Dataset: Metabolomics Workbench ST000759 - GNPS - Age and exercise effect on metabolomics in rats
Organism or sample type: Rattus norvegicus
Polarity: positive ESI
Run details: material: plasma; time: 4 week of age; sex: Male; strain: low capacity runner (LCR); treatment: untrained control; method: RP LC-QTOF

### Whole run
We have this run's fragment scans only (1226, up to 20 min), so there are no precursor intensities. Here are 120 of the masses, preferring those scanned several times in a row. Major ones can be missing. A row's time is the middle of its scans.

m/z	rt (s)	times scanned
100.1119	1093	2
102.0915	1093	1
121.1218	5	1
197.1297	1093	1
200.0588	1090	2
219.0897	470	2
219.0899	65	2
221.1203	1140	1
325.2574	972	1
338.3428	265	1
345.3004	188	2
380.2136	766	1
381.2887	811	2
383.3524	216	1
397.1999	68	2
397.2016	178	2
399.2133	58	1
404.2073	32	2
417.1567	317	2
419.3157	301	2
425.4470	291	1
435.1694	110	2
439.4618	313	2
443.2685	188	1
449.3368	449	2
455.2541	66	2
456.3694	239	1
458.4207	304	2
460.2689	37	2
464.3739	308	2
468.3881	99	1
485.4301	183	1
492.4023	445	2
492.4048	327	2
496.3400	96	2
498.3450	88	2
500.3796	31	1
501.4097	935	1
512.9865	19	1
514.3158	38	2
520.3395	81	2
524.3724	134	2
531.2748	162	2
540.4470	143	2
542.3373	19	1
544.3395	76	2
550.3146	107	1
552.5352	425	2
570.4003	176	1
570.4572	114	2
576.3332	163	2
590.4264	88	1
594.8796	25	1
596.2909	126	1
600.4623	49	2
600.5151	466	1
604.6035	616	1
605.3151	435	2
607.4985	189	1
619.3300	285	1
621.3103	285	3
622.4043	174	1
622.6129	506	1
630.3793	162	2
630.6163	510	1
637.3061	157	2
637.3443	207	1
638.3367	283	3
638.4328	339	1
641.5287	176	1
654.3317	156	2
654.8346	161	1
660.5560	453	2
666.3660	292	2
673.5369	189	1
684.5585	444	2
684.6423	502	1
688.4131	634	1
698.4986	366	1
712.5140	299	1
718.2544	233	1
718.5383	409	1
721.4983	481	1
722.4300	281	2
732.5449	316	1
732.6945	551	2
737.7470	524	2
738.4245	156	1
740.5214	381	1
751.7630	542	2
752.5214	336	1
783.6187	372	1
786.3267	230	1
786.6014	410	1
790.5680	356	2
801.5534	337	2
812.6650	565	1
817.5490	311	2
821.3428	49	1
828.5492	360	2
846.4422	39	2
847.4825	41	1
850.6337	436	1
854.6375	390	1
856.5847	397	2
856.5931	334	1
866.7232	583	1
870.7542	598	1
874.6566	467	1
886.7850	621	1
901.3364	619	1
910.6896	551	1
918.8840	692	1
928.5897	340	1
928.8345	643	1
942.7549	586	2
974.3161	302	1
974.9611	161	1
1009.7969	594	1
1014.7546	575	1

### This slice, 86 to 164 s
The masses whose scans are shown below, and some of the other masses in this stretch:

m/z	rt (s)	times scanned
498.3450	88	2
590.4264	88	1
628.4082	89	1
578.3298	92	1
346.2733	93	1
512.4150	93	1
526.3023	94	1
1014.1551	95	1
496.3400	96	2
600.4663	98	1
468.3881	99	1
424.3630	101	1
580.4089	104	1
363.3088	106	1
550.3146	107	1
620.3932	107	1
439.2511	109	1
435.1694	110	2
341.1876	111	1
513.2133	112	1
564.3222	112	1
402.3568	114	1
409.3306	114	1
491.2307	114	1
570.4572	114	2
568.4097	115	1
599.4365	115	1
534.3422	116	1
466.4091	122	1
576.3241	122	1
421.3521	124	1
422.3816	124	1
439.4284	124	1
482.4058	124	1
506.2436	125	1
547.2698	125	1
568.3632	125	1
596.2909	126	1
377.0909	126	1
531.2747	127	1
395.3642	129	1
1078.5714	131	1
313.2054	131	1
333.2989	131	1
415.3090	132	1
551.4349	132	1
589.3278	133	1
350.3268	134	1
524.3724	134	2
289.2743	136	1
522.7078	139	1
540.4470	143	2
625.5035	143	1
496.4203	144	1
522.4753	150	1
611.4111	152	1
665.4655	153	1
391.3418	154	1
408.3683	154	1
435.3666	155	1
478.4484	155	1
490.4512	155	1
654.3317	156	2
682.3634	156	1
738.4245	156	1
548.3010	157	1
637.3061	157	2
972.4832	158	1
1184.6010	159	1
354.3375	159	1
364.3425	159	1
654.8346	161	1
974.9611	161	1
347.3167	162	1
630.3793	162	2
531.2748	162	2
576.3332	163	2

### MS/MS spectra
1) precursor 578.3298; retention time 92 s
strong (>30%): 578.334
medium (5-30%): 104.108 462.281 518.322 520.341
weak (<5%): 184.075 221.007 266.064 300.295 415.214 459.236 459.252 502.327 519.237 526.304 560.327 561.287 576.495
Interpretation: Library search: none. Tentative formulas, best first: C31H48NO9+, score 0.10. Low-mass fragments fit 104.108 C5H14NO+.

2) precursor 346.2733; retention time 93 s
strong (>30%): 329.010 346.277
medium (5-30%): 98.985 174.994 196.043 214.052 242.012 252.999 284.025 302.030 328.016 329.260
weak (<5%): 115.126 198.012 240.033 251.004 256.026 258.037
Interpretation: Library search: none. No confident formula.

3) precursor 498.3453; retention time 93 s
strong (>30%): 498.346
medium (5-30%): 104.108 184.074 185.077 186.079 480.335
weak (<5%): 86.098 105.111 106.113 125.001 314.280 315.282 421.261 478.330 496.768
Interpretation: Ion formula probably C24H51NO7P+. The selected precursor is its M+2 isotope peak.

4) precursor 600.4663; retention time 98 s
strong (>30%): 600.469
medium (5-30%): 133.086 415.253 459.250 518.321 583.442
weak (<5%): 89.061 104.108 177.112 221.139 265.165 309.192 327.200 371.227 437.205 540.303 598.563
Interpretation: Tentatively Polidocanol, CCCCCCCCCCCCOCCOCCOCCOCCOCCOCCOCCOCCOCCO or a related isomer (C30H62O10, [M+NH4]+). Class: Organooxygen compounds.
Assigned peaks:
  89.061 = C4H9O2+
  133.086 = C6H13O3+
  177.112 = C8H17O4+
  221.139 = C10H21O5+
  371.227 = C16H35O9+
  415.253 = C18H39O10+
  583.442 = C30H63O10+ loss of NH3
  600.469 = C30H66NO10+ precursor

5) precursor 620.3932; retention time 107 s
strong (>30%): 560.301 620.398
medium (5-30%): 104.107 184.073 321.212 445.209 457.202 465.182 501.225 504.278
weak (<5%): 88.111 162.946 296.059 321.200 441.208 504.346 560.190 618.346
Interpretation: Ion formula probably C31H59NO9P+.

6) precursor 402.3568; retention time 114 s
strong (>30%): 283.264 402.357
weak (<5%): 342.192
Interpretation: Ion formula probably C23H48NO4+.
Assigned peaks:
  283.264 = C18H35O2+
  402.357 = C23H48NO4+ precursor

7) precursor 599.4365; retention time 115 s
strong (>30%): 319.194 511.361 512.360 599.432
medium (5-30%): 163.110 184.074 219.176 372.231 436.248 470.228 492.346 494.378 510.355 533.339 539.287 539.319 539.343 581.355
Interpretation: Ion formula probably C30H63O11+. The call may need more than this one scan.
Ranked candidates for C30H62O11 [M+H]+:
  0.23 CCCCCCCCCCOCCOCCOCCOCCOCCOCCOCCOCCOCCOCCO
  0.77 not listed
Assigned peaks:
  219.176 = C15H23O+
  511.361 = C29H51O7+
  599.432 = C30H63O11+ precursor

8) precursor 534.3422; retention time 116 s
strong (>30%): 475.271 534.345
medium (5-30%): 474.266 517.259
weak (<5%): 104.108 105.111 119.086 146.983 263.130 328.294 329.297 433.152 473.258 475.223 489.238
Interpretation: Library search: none. No confident formula. Losses from the precursor: C3H9N to 475.271. Low-mass fragments fit 119.086 C9H11+, 104.108 C5H14NO+.

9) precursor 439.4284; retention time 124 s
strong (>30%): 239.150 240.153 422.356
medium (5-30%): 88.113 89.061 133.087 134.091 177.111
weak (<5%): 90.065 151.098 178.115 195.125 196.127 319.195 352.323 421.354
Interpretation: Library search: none. No confident formula. Low-mass fragments fit 89.061 C4H9O2+, 88.113 C5H14N+.

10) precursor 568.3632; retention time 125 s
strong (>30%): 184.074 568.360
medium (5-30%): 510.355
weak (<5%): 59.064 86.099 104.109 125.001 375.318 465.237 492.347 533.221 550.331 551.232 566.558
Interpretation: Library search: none. Tentative formulas, best first: C27H55NO9P+, score 0.10.

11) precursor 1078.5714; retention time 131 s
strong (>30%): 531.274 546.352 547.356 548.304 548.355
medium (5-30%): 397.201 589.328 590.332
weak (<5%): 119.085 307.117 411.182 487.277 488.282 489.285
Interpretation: Ion formula probably C66H80NO12+. This ion alone may not settle the call. Much of the strong signal is not assigned to this ion.

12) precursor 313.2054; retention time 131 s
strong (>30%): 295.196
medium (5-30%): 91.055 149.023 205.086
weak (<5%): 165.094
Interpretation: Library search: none. No confident formula. Losses from the precursor: H2O to 295.196. Low-mass fragments fit 91.055 C7H7+.

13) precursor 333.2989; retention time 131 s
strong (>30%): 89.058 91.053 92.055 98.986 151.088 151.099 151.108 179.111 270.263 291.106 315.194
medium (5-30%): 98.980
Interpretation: Ion formula C19H41O4+; adduct and structure open. A better scan would help confirm this.

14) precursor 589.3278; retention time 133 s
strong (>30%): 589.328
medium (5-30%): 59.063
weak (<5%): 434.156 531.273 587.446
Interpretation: Ion formula probably C35H45N2O6+. This ion alone may not settle the call.

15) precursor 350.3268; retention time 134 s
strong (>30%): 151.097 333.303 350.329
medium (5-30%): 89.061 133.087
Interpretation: Tentatively 2-[2-(2-tridecoxyethoxy)ethoxy]ethanol, CCCCCCCCCCCCCOCCOCCOCCO or a related isomer (C19H40O4, [M+NH4]+). Class: Organooxygen compounds.
Assigned peaks:
  151.097 = C6H15O4+
  333.303 = C19H41O4+ loss of NH3
  350.329 = C19H44NO4+ precursor

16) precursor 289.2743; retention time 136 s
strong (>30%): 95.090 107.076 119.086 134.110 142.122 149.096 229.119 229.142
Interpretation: Ion formula C17H37O3+; adduct and structure open. This ion alone may not settle the call.

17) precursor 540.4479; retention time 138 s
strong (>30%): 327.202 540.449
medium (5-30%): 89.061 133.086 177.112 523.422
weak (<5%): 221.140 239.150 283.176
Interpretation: Ion C28H62NO8+, likely [M+NH4]+ of C28H58O8; structure open.
Ranked candidates for C28H58O8 [M+NH4]+:
  0.26 CCCCCCCCCCCCCCOCCOCCOCCOCCOCCOCCOCCO
  0.06 CCCCCCCCCCCCC(C)OCCOCCOCCOCCOCCOCCOCCO (in silico)
  0.68 not listed
Assigned peaks:
  283.176 = C12H27O7+
  327.202 = C14H31O8+
  523.422 = C28H59O8+ loss of NH3
  540.449 = C28H62NO8+ precursor

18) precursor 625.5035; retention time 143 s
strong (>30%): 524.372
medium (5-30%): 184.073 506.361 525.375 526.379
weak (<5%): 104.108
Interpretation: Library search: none. Tentative formulas, best first: C37H69O7+, score 0.32.

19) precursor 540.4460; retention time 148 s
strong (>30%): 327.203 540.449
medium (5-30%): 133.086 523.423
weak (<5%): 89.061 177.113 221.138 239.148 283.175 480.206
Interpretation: Ion C28H62NO8+, likely [M+NH4]+ of C28H58O8; structure open.
Ranked candidates for C28H58O8 [M+NH4]+:
  0.26 CCCCCCCCCCCCCCOCCOCCOCCOCCOCCOCCOCCO
  0.06 CCCCCCCCCCCCC(C)OCCOCCOCCOCCOCCOCCOCCO (in silico)
  0.68 not listed
Assigned peaks:
  327.203 = C14H31O8+
  523.423 = C28H59O8+ loss of NH3
  540.449 = C28H62NO8+ precursor

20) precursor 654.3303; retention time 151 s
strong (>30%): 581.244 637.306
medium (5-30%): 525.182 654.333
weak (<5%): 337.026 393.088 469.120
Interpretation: Ion formula probably C33H54NO8P2+.
Ranked candidates for C33H50O8P2 [M+NH4]+:
  0.38 CC(C)(C)c1ccc(OP2(=O)OCC3(CO2)COP(=O)(Oc2ccc(C(C)(C)C)cc2C(C)(C)C)OC3)c(C(C)(C)C)c1
  0.62 not listed
Assigned peaks:
  525.182 = C25H35O8P2+
  581.244 = C29H43O8P2+ loss of C4H11N
  637.306 = C33H51O8P2+ loss of NH3
  654.333 = C33H54NO8P2+ precursor

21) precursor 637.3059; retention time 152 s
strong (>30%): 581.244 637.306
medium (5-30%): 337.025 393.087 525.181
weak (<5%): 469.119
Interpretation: Ion formula probably C33H51O8P2+. This ion alone may not settle the call.
Assigned peaks:
  393.087 = C15H23O8P2+
  469.119 = C21H27O8P2+
  525.181 = C25H35O8P2+
  581.244 = C29H43O8P2+ loss of C4H8
  637.306 = C33H51O8P2+ precursor

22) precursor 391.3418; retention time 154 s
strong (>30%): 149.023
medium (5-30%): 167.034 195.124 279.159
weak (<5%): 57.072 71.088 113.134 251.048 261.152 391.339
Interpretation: Ion formula C22H47O5+; adduct and structure open. This ion alone may not settle the call.

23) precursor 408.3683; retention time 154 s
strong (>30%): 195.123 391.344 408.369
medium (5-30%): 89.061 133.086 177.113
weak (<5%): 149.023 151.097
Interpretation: Tentatively 2-[2-[2-(2-tetradecoxyethoxy)ethoxy]ethoxy]ethanol, CCCCCCCCCCCCCCOCCOCCOCCOCCO or a related isomer (C22H46O5, [M+NH4]+). Class: Organooxygen compounds.
Assigned peaks:
  151.097 = C6H15O4+
  195.123 = C8H19O5+
  391.344 = C22H47O5+ loss of NH3
  408.369 = C22H50NO5+ precursor

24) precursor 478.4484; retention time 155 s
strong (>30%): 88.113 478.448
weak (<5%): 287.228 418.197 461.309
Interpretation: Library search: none. No confident formula. Low-mass fragments fit 88.113 C5H14N+.

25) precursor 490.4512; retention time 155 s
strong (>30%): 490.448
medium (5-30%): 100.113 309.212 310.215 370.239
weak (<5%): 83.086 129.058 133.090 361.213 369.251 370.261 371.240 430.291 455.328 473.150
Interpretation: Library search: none. No confident formula. Low-mass fragments fit 100.113 C6H14N+, 83.086 C6H11+.

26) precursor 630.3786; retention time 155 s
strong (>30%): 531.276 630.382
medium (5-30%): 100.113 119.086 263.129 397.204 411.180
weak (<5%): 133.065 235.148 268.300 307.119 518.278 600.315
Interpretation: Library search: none. Tentative formulas, best first: C39H52NO6+, score 0.18; C32H57NO9P+, score 0.11. Low-mass fragments fit 119.086 C9H11+, 100.113 C6H14N+.

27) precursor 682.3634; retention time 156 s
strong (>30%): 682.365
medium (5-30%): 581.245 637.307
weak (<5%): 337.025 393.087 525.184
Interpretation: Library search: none. Tentative formulas, best first: C31H56NO15+, score 0.29. Losses from the precursor: C2H7N to 637.307.

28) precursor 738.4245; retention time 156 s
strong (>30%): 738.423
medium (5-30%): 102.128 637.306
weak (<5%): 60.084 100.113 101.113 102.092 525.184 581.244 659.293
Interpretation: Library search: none. Tentative formulas, best first: C35H64NO15+, score 0.23. Low-mass fragments fit 102.128 C6H16N+, 100.113 C6H14N+.

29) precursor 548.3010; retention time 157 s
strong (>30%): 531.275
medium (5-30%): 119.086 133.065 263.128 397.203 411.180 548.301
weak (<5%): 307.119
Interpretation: Ion C33H42NO6+, likely [M+NH4]+ of C33H38O6; structure open.
Assigned peaks:
  119.086 = C9H11+
  133.065 = C9H9O+
  263.128 = C15H19O4+
  397.203 = C24H29O5+
  411.180 = C24H27O6+
  531.275 = C33H39O6+ loss of NH3
  548.301 = C33H42NO6+ precursor

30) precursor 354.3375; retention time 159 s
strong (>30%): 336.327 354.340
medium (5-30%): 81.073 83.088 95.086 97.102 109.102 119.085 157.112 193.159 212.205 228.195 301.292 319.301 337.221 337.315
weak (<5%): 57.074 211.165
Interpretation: Ion formula C22H44NO2+; adduct and structure open.
Assigned peaks:
  95.086 = C7H11+
  97.102 = C7H13+
  109.102 = C8H13+
  119.085 = C9H11+
  193.159 = C13H21O+
  228.195 = C13H26NO2+
  301.292 = C22H37+ loss of 2 H2O + NH3
  319.301 = C22H39O+ loss of H2O + NH3
  336.327 = C22H42NO+ loss of H2O
  354.340 = C22H44NO2+ precursor

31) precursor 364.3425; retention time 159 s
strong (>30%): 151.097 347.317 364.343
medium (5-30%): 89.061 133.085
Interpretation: [M+NH4]+ of C20H42O4; probably 2-[2-(2-tetradecoxyethoxy)ethoxy]ethanol, CCCCCCCCCCCCCCOCCOCCOCCO or a near isomer.
Assigned peaks:
  151.097 = C6H15O4+
  347.317 = C20H43O4+ loss of NH3
  364.343 = C20H46NO4+ precursor

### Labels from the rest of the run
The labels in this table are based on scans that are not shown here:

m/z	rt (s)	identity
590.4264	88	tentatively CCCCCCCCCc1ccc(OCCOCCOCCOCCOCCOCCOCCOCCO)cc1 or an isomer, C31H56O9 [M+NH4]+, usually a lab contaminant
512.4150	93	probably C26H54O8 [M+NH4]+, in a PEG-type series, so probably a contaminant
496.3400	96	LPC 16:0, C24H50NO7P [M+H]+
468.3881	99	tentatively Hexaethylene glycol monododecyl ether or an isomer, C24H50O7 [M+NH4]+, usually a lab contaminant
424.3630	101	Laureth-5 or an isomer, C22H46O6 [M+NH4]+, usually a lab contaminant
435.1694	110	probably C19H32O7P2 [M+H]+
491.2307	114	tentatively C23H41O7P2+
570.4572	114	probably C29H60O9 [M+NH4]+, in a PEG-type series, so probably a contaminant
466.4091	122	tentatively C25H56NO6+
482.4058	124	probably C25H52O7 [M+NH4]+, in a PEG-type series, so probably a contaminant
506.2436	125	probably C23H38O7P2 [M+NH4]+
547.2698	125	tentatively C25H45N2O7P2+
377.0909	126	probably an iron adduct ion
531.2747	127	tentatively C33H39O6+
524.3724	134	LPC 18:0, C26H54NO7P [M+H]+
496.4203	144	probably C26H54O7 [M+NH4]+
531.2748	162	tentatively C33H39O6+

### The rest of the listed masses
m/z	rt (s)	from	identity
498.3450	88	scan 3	perhaps an isotope peak of C24H51NO7P+
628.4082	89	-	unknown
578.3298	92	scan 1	unknown
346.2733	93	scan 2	unknown
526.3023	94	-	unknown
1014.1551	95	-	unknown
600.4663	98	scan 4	tentatively Polidocanol or an isomer, C30H62O10 [M+NH4]+, usually a lab contaminant
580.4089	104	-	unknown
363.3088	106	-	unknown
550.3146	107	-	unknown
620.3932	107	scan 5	tentatively C31H59NO9P+
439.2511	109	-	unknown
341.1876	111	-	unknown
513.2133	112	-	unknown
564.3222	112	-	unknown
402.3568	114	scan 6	tentatively C23H48NO4+
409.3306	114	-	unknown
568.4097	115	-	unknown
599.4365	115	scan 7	tentatively C30H63O11+
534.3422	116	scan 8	unknown
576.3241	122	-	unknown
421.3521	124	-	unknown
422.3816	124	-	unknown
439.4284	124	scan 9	unknown
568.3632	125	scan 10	unknown
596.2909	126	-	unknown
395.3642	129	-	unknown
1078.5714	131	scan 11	tentatively C66H80NO12+ (the spectrum may be mixed)
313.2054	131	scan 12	unknown
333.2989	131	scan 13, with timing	probably [M+H]+ of the molecule that gives 350.3268 (tentatively 2-[2-(2-tridecoxyethoxy)ethoxy]ethanol or an isomer), usually a lab contaminant
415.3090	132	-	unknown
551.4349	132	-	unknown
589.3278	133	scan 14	tentatively C35H45N2O6+
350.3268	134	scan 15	tentatively 2-[2-(2-tridecoxyethoxy)ethoxy]ethanol or an isomer, C19H40O4 [M+NH4]+, usually a lab contaminant
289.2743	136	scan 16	probably C17H37O3+
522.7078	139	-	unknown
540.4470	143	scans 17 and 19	probably C28H58O8 [M+NH4]+
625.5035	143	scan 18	unknown
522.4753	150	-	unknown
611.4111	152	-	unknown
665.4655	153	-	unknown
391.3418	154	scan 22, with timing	probably [M+H]+ of the molecule that gives 408.3683 (C22H46O5), usually a lab contaminant
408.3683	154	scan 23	tentatively 2-[2-[2-(2-tetradecoxyethoxy)ethoxy]ethoxy]ethanol or an isomer, C22H46O5 [M+NH4]+, usually a lab contaminant
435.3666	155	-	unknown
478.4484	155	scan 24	unknown
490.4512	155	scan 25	unknown
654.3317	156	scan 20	tentatively C33H54NO8P2+
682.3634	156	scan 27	unknown
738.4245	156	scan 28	unknown
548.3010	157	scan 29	probably C33H38O6 [M+NH4]+
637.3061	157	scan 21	tentatively C33H51O8P2+
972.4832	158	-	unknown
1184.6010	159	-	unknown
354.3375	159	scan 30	C22H44NO2+
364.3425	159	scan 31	likely 2-[2-(2-tetradecoxyethoxy)ethoxy]ethanol or an isomer, C20H42O4 [M+NH4]+, usually a lab contaminant
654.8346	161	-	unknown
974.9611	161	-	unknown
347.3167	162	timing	probably [M+H]+ of the molecule that gives 364.3425 (likely 2-[2-(2-tetradecoxyethoxy)ethoxy]ethanol or an isomer), usually a lab contaminant
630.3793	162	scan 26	unknown
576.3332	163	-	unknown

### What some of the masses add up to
- At 134 s, 2 masses probably come from one molecule, tentatively 2-[2-(2-tridecoxyethoxy)ethoxy]ethanol or an isomer (C19H40O4), usually a lab contaminant: 350.3268 [M+NH4]+ and 333.2989 [M+H]+.
- At 154 s, 2 masses probably come from one molecule, tentatively 2-[2-[2-(2-tetradecoxyethoxy)ethoxy]ethoxy]ethanol or an isomer (C22H46O5), usually a lab contaminant: 408.3683 [M+NH4]+ and 391.3418 [M+H]+.
- At 159 s, 2 masses probably come from one molecule, likely 2-[2-(2-tetradecoxyethoxy)ethoxy]ethanol or an isomer (C20H42O4), usually a lab contaminant: 364.3425 [M+NH4]+ and 347.3167 [M+H]+.